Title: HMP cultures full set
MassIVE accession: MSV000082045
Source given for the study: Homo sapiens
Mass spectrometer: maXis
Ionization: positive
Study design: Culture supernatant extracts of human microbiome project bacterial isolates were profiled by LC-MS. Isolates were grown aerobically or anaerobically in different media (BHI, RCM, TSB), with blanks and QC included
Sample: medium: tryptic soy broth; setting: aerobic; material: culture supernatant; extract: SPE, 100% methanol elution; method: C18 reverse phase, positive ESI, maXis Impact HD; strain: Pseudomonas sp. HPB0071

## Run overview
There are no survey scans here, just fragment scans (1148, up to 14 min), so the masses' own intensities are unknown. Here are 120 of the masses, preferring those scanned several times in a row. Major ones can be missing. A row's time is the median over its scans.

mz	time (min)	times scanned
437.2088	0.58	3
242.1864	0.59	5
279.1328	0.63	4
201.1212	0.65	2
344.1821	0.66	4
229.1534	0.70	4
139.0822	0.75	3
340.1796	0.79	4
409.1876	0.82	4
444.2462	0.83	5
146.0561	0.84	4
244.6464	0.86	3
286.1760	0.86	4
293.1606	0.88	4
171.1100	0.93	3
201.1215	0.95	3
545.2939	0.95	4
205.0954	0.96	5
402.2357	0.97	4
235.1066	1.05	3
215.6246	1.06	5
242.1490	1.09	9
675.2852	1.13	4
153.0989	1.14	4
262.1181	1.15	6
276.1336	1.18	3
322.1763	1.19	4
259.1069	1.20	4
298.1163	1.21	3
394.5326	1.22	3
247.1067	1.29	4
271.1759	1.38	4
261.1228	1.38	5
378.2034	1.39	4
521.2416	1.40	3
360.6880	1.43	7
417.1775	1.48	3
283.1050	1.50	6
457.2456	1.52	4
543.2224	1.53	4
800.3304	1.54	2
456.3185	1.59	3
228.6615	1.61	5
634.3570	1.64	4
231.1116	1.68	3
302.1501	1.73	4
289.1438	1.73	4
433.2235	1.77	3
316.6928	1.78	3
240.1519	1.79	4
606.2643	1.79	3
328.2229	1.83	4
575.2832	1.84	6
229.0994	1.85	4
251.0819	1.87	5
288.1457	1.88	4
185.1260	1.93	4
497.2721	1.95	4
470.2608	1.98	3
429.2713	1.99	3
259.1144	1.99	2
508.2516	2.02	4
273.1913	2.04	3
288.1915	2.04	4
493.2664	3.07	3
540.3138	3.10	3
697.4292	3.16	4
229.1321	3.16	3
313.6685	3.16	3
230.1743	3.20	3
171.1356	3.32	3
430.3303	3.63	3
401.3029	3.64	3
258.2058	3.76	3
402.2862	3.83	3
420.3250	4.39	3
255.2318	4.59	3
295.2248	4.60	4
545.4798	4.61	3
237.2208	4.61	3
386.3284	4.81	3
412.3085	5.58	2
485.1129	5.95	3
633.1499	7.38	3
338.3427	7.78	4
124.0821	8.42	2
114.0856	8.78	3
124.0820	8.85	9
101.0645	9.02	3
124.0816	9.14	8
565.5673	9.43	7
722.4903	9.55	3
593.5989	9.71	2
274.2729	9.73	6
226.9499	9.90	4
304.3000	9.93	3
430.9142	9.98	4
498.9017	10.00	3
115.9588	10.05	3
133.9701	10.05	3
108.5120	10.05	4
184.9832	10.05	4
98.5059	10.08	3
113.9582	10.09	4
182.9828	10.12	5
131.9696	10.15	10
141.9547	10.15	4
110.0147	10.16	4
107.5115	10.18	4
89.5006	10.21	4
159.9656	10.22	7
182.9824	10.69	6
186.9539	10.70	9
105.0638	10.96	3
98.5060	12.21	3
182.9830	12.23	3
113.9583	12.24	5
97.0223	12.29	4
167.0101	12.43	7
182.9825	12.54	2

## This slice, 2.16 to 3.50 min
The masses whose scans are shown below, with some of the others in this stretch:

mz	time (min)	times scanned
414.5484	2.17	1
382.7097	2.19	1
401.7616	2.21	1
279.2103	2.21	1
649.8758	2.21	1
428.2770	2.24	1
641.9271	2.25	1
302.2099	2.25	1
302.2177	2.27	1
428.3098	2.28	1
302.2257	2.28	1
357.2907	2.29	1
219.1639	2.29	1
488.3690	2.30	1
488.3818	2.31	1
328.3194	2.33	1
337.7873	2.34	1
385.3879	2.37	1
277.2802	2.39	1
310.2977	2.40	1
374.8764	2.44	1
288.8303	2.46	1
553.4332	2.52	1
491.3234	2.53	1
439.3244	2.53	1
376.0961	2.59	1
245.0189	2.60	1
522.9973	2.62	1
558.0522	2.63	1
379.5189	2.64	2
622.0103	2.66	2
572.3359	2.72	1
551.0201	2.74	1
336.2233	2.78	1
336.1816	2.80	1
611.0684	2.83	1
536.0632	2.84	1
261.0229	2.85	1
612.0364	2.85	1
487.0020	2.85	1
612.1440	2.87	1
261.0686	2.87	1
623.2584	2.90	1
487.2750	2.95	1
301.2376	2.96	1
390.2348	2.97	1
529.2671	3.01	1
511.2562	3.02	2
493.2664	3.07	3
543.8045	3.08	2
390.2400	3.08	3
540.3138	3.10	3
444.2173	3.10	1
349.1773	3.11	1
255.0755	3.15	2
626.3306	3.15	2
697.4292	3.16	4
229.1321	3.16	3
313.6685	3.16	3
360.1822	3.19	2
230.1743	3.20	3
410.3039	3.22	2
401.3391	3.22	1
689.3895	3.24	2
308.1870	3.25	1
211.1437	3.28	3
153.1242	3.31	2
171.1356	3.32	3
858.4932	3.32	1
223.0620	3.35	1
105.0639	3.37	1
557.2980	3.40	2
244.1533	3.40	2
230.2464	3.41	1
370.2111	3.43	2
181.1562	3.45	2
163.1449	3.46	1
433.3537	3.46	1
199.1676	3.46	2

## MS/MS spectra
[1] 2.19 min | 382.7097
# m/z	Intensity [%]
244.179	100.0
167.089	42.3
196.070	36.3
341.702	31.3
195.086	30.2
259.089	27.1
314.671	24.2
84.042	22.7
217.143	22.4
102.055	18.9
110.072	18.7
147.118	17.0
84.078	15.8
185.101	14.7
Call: Fragments with one fitting formula: 147.118 C11H15+, 102.055 C4H8NO2+.

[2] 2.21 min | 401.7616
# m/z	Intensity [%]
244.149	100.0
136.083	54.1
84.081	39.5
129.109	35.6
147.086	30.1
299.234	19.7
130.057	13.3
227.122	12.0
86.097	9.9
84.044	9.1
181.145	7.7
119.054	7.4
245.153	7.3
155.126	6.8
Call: Fragments with one fitting formula: 86.097 C5H12N+, 84.081 C5H10N+, 84.044 C4H6NO+.

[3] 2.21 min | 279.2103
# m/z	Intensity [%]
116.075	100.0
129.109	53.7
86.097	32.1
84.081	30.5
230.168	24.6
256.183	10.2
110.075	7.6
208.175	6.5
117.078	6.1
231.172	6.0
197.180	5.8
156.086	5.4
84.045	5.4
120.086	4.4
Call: Fragments with one fitting formula: 86.097 C5H12N+.

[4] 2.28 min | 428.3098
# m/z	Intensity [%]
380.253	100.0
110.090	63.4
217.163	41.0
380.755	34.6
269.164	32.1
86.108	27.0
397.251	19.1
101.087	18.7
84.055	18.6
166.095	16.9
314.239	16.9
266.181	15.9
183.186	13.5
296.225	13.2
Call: Unknown.

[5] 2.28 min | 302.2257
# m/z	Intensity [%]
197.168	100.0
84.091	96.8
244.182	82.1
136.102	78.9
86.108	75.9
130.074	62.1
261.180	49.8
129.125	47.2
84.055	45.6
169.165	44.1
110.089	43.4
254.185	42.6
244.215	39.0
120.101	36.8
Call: Not annotated.

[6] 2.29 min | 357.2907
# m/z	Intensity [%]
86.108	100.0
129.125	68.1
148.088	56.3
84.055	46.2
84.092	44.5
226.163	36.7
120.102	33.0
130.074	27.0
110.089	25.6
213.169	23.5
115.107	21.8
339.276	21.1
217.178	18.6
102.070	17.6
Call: Fragments with one fitting formula: 120.102 C5H14NO2+, 84.055 C3H6N3+.

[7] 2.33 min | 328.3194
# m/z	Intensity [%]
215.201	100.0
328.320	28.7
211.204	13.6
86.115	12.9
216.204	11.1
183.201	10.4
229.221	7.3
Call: Ranked ion formulas (unconfirmed): C20H42NO2+ 0.28.

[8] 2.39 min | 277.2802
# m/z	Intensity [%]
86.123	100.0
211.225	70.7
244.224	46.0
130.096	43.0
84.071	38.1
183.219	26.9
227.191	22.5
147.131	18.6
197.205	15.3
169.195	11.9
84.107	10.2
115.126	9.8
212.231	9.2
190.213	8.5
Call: No confident match or formula.

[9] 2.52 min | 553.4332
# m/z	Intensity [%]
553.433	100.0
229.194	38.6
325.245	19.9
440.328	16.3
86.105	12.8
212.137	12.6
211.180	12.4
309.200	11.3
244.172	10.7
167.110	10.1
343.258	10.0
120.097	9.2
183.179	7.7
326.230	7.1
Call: No confident match or formula.

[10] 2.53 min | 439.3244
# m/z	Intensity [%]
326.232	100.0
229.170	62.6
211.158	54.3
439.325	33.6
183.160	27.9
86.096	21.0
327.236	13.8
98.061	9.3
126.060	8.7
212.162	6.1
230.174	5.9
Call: Fragments with one fitting formula: 98.061 C5H8NO+, 86.096 C5H12N+.

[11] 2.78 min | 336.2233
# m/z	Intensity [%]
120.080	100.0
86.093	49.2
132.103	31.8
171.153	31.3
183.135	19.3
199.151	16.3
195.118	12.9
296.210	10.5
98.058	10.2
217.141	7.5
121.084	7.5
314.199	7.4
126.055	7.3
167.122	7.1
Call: Fragments with one fitting formula: 132.103 C6H14NO2+, 126.055 C6H8NO2+, 120.080 C8H10N+.

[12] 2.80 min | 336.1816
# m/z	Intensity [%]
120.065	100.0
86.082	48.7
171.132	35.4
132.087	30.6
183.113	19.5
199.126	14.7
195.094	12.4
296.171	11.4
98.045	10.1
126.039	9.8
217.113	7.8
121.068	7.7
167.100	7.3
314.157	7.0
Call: Fragments with one fitting formula: 120.065 C4H10NO3+.

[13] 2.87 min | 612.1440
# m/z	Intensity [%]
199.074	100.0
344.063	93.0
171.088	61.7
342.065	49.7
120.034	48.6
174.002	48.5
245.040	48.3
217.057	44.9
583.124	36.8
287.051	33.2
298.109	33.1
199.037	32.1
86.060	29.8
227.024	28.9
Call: Fragments with one fitting formula: 86.060 C4H8NO+.

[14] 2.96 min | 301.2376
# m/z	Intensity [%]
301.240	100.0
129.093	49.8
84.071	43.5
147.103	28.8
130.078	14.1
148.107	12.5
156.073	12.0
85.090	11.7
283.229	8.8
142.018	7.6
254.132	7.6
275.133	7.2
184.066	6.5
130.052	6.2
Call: No annotation.

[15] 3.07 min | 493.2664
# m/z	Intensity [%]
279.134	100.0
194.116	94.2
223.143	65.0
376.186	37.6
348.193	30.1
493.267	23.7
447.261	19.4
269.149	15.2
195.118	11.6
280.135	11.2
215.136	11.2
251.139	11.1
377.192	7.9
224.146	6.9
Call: Ion C24H37N4O7+, likely [M+H]+ of C24H36N4O7; structure open.
Peak assignments:
- 493.267: C24H37N4O7+ (precursor)
- 447.261: C23H35N4O5+ loss of CH2O2
- 376.186: C19H26N3O5+ loss of C5H11NO2
- 279.134: C14H19N2O4+
- 269.149: C13H21N2O4+
- 251.139: C13H19N2O3+
- 223.143: C12H19N2O2+

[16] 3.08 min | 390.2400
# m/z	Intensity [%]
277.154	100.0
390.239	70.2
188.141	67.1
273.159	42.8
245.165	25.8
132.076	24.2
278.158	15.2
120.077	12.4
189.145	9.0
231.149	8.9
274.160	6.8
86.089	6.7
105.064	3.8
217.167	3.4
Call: Best ion formula, uncertain: C21H32N3O4+.
Peak assignments:
- 390.239: C21H32N3O4+ (precursor)
- 277.154: C15H21N2O3+ loss of C6H11NO
- 273.159: C16H21N2O2+ loss of C5H11NO2
- 245.165: C15H21N2O+ loss of C6H11NO3
- 231.149: C14H19N2O+ loss of C7H13NO3
- 132.076: C4H10N3O2+
- 120.077: C3H10N3O2+

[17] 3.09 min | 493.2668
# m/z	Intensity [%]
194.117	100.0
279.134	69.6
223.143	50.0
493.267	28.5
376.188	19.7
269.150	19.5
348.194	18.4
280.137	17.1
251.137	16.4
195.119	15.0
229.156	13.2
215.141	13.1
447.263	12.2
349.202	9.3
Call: Ion C24H37N4O7+, likely [M+H]+ of C24H36N4O7; structure open.
Peak assignments:
- 493.267: C24H37N4O7+ (precursor)
- 376.188: C19H26N3O5+ loss of C5H11NO2
- 348.194: C23H26NO2+
- 279.134: C14H19N2O4+
- 269.150: C13H21N2O4+
- 251.137: C13H19N2O3+
- 229.156: C11H21N2O3+
- 223.143: C12H19N2O2+
- 194.117: C11H16NO2+

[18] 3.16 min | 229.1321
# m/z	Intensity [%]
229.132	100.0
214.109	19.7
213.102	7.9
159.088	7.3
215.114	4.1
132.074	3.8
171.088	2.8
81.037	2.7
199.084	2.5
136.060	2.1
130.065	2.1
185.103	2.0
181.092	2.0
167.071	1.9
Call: Best ion formula, uncertain: C14H17N2O+. A better scan would help confirm this.
Peak assignments:
- 229.132: C14H17N2O+ (precursor)
- 214.109: C13H14N2O+•
- 213.102: C13H13N2O+ loss of CH4
- 130.065: C9H8N+ loss of C5H9NO
Chance of each structure for C14H16N2O [M+H]+:
- 0.27 7-methoxy-1,2,3,4-tetrahydroacridin-9-amine, COc1ccc2nc3c(c(N)c2c1)CCCC3
- 0.73 none of these

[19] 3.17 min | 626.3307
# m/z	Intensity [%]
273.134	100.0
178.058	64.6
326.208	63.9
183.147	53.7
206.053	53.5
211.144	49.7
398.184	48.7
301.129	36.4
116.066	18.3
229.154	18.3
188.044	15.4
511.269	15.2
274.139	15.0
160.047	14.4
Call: Ion C31H44N7O7+, likely [M+H]+ of C31H43N7O7; structure open.
Peak assignments:
- 398.184: C20H24N5O4+
- 229.154: C11H21N2O3+
- 211.144: C11H19N2O2+
- 188.044: C9H6N3O2+

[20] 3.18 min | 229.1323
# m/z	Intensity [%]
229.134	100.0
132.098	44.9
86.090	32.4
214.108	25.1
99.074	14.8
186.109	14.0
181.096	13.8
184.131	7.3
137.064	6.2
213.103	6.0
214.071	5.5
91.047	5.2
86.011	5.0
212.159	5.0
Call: Best ion formula, uncertain: C14H17N2O+. A better scan would help confirm this. Much of the strong signal is not assigned to this ion.

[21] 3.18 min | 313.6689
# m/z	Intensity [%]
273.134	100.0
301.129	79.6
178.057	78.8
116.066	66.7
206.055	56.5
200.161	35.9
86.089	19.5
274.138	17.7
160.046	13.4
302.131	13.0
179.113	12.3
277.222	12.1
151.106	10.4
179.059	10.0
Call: Unknown.

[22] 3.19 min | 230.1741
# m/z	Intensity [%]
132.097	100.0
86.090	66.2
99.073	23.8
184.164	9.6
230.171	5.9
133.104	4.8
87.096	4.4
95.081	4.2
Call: Ion formula C12H24NO3+; adduct and structure open. A better scan would help confirm this. Much of the strong signal is not assigned to this ion.

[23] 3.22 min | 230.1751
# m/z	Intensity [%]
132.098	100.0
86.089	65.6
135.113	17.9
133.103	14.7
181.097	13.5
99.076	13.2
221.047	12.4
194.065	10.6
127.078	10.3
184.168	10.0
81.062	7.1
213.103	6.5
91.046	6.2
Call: Ion formula C12H24NO3+; adduct and structure open. A better scan would help confirm this. Much of the strong signal is not assigned to this ion.

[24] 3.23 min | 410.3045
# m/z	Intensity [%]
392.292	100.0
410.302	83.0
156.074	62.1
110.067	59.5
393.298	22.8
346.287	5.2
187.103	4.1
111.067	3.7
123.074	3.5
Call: Best ion formula, uncertain: C27H40NO2+.

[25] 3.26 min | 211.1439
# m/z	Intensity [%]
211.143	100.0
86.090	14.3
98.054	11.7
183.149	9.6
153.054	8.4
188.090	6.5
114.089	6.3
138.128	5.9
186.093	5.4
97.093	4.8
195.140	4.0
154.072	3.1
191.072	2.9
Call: Ion formula C11H19N2O2+; adduct and structure open.

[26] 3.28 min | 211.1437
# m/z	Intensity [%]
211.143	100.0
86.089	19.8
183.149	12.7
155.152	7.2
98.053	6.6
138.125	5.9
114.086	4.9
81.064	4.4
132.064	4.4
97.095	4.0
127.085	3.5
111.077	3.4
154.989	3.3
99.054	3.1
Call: Ion C11H19N2O2+, likely [M+H]+ of C11H18N2O2; structure open.

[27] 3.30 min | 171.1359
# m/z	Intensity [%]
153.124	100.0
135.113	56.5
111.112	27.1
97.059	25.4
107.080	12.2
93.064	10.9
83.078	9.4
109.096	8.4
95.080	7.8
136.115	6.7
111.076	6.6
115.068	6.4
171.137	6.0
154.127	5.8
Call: Ion formula C10H19O2+; adduct and structure open.

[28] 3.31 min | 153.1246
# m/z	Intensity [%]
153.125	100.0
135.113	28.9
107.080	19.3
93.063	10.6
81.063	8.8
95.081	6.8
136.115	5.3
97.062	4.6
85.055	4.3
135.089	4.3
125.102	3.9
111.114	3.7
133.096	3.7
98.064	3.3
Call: Precursor loses H2O to 135.113, C2H2O to 111.114, C4H8 to 97.062.

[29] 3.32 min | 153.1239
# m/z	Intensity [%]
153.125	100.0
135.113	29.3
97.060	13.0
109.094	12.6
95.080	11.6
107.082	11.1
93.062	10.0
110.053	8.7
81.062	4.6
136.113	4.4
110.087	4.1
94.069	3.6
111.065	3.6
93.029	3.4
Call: Precursor loses H2O to 135.113, C2H6O to 107.082.

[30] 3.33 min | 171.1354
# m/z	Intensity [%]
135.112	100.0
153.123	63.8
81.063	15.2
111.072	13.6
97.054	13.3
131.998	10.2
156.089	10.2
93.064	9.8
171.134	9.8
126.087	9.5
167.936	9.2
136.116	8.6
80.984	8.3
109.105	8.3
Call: Ion C10H19O2+, likely [M+H]+ of C10H18O2; structure open.

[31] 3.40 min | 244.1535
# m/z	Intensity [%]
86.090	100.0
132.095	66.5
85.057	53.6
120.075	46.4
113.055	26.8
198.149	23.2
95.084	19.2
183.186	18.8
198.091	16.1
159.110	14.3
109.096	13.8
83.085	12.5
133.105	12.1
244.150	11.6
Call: Ion formula C12H22NO4+; adduct and structure open. A better scan would help confirm this. Much of the strong signal is not assigned to this ion.

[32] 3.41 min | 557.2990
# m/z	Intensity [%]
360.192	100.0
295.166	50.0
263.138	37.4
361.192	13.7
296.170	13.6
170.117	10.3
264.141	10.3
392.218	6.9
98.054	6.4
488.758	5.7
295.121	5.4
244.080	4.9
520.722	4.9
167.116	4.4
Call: Ion C29H41N4O7+, likely [M+H]+ of C29H40N4O7; structure open.
Peak assignments:
- 295.121: C21H15N2+
- 263.138: C14H19N2O3+
- 244.080: C10H14NO6+
- 170.117: C9H16NO2+

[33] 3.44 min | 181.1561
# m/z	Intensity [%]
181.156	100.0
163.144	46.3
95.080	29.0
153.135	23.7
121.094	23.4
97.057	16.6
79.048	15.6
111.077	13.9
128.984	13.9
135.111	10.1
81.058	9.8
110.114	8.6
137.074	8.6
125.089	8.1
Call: Precursor loses H2O to 163.144.

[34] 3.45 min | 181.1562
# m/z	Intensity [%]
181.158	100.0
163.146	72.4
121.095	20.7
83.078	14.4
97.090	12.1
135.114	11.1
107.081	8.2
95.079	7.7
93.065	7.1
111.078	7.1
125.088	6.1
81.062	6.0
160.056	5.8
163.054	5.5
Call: Precursor loses H2O to 163.146, C2H6O to 135.114. Ranked ion formulas (unconfirmed): C10H22NaO+ 0.10.

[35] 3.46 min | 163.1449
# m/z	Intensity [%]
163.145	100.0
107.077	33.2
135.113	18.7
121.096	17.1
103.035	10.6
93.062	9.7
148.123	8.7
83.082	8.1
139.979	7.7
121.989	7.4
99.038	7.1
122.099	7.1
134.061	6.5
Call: Precursor loses C2H4 to 135.113. Fragments with one fitting formula: 121.096 C4H13N2O2+.

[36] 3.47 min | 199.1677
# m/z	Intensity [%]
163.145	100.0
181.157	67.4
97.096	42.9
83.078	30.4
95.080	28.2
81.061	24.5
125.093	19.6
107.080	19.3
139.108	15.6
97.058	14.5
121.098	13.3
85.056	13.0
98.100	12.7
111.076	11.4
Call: Best ion formula, uncertain: C12H23O2+. A better scan would help confirm this. Much of the strong signal is not assigned to this ion.

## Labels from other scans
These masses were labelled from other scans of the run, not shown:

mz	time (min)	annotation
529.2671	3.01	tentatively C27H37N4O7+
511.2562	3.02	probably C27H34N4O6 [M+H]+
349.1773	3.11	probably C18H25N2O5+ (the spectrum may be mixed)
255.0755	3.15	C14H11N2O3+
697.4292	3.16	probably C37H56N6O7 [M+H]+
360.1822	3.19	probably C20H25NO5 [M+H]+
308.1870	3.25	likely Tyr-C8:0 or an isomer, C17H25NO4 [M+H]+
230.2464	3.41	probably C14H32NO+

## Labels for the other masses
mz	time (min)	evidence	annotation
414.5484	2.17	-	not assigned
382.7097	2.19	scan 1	not assigned
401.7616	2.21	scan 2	not assigned
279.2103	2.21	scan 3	not assigned
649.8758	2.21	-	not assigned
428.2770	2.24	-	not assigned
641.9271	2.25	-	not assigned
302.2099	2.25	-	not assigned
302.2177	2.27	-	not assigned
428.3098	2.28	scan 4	not assigned
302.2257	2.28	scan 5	not assigned
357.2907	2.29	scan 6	not assigned
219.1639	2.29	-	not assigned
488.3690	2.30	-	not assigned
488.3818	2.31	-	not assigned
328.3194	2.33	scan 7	not assigned
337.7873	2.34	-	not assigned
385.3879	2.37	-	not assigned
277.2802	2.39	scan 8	not assigned
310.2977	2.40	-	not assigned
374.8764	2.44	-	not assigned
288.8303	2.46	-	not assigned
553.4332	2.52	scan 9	not assigned
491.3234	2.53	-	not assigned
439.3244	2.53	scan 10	not assigned
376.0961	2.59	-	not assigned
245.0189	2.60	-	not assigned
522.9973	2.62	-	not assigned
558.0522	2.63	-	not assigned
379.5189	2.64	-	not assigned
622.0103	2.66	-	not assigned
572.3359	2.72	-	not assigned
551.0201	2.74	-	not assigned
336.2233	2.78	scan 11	not assigned
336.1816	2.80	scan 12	not assigned
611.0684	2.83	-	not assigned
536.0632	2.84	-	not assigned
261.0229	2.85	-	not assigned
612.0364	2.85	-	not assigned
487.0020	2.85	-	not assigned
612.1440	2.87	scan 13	not assigned
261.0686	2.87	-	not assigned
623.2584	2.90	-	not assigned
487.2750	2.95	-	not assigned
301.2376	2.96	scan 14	not assigned
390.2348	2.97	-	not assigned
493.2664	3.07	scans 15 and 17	probably C24H36N4O7 [M+H]+
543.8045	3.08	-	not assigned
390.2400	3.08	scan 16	tentatively C21H32N3O4+
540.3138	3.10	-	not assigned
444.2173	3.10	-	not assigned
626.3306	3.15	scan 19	probably C31H43N7O7 [M+H]+
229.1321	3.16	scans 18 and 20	tentatively C14H17N2O+
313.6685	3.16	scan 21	not assigned
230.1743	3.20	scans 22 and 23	probably C12H24NO3+ (the spectrum may be mixed)
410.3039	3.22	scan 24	tentatively C27H40NO2+
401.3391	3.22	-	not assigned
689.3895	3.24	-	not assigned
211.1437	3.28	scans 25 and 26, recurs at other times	probably C11H18N2O2 [M+H]+ (perhaps background, or a peak's tail)
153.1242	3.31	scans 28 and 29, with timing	probably [M+H-H2O]+ of the molecule that gives 171.1356 (C10H18O2)
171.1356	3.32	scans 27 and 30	probably C10H18O2 [M+H]+
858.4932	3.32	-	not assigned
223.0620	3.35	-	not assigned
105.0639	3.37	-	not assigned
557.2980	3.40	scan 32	probably C29H40N4O7 [M+H]+
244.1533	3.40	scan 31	probably C12H22NO4+ (the spectrum may be mixed)
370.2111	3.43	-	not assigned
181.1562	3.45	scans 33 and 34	not assigned
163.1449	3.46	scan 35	not assigned
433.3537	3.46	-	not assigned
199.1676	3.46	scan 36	tentatively C12H23O2+ (the spectrum may be mixed)

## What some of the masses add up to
- At 3.32 min, 2 masses probably come from one molecule, C10H18O2: 171.1356 [M+H]+ and 153.1242 [M+H-H2O]+.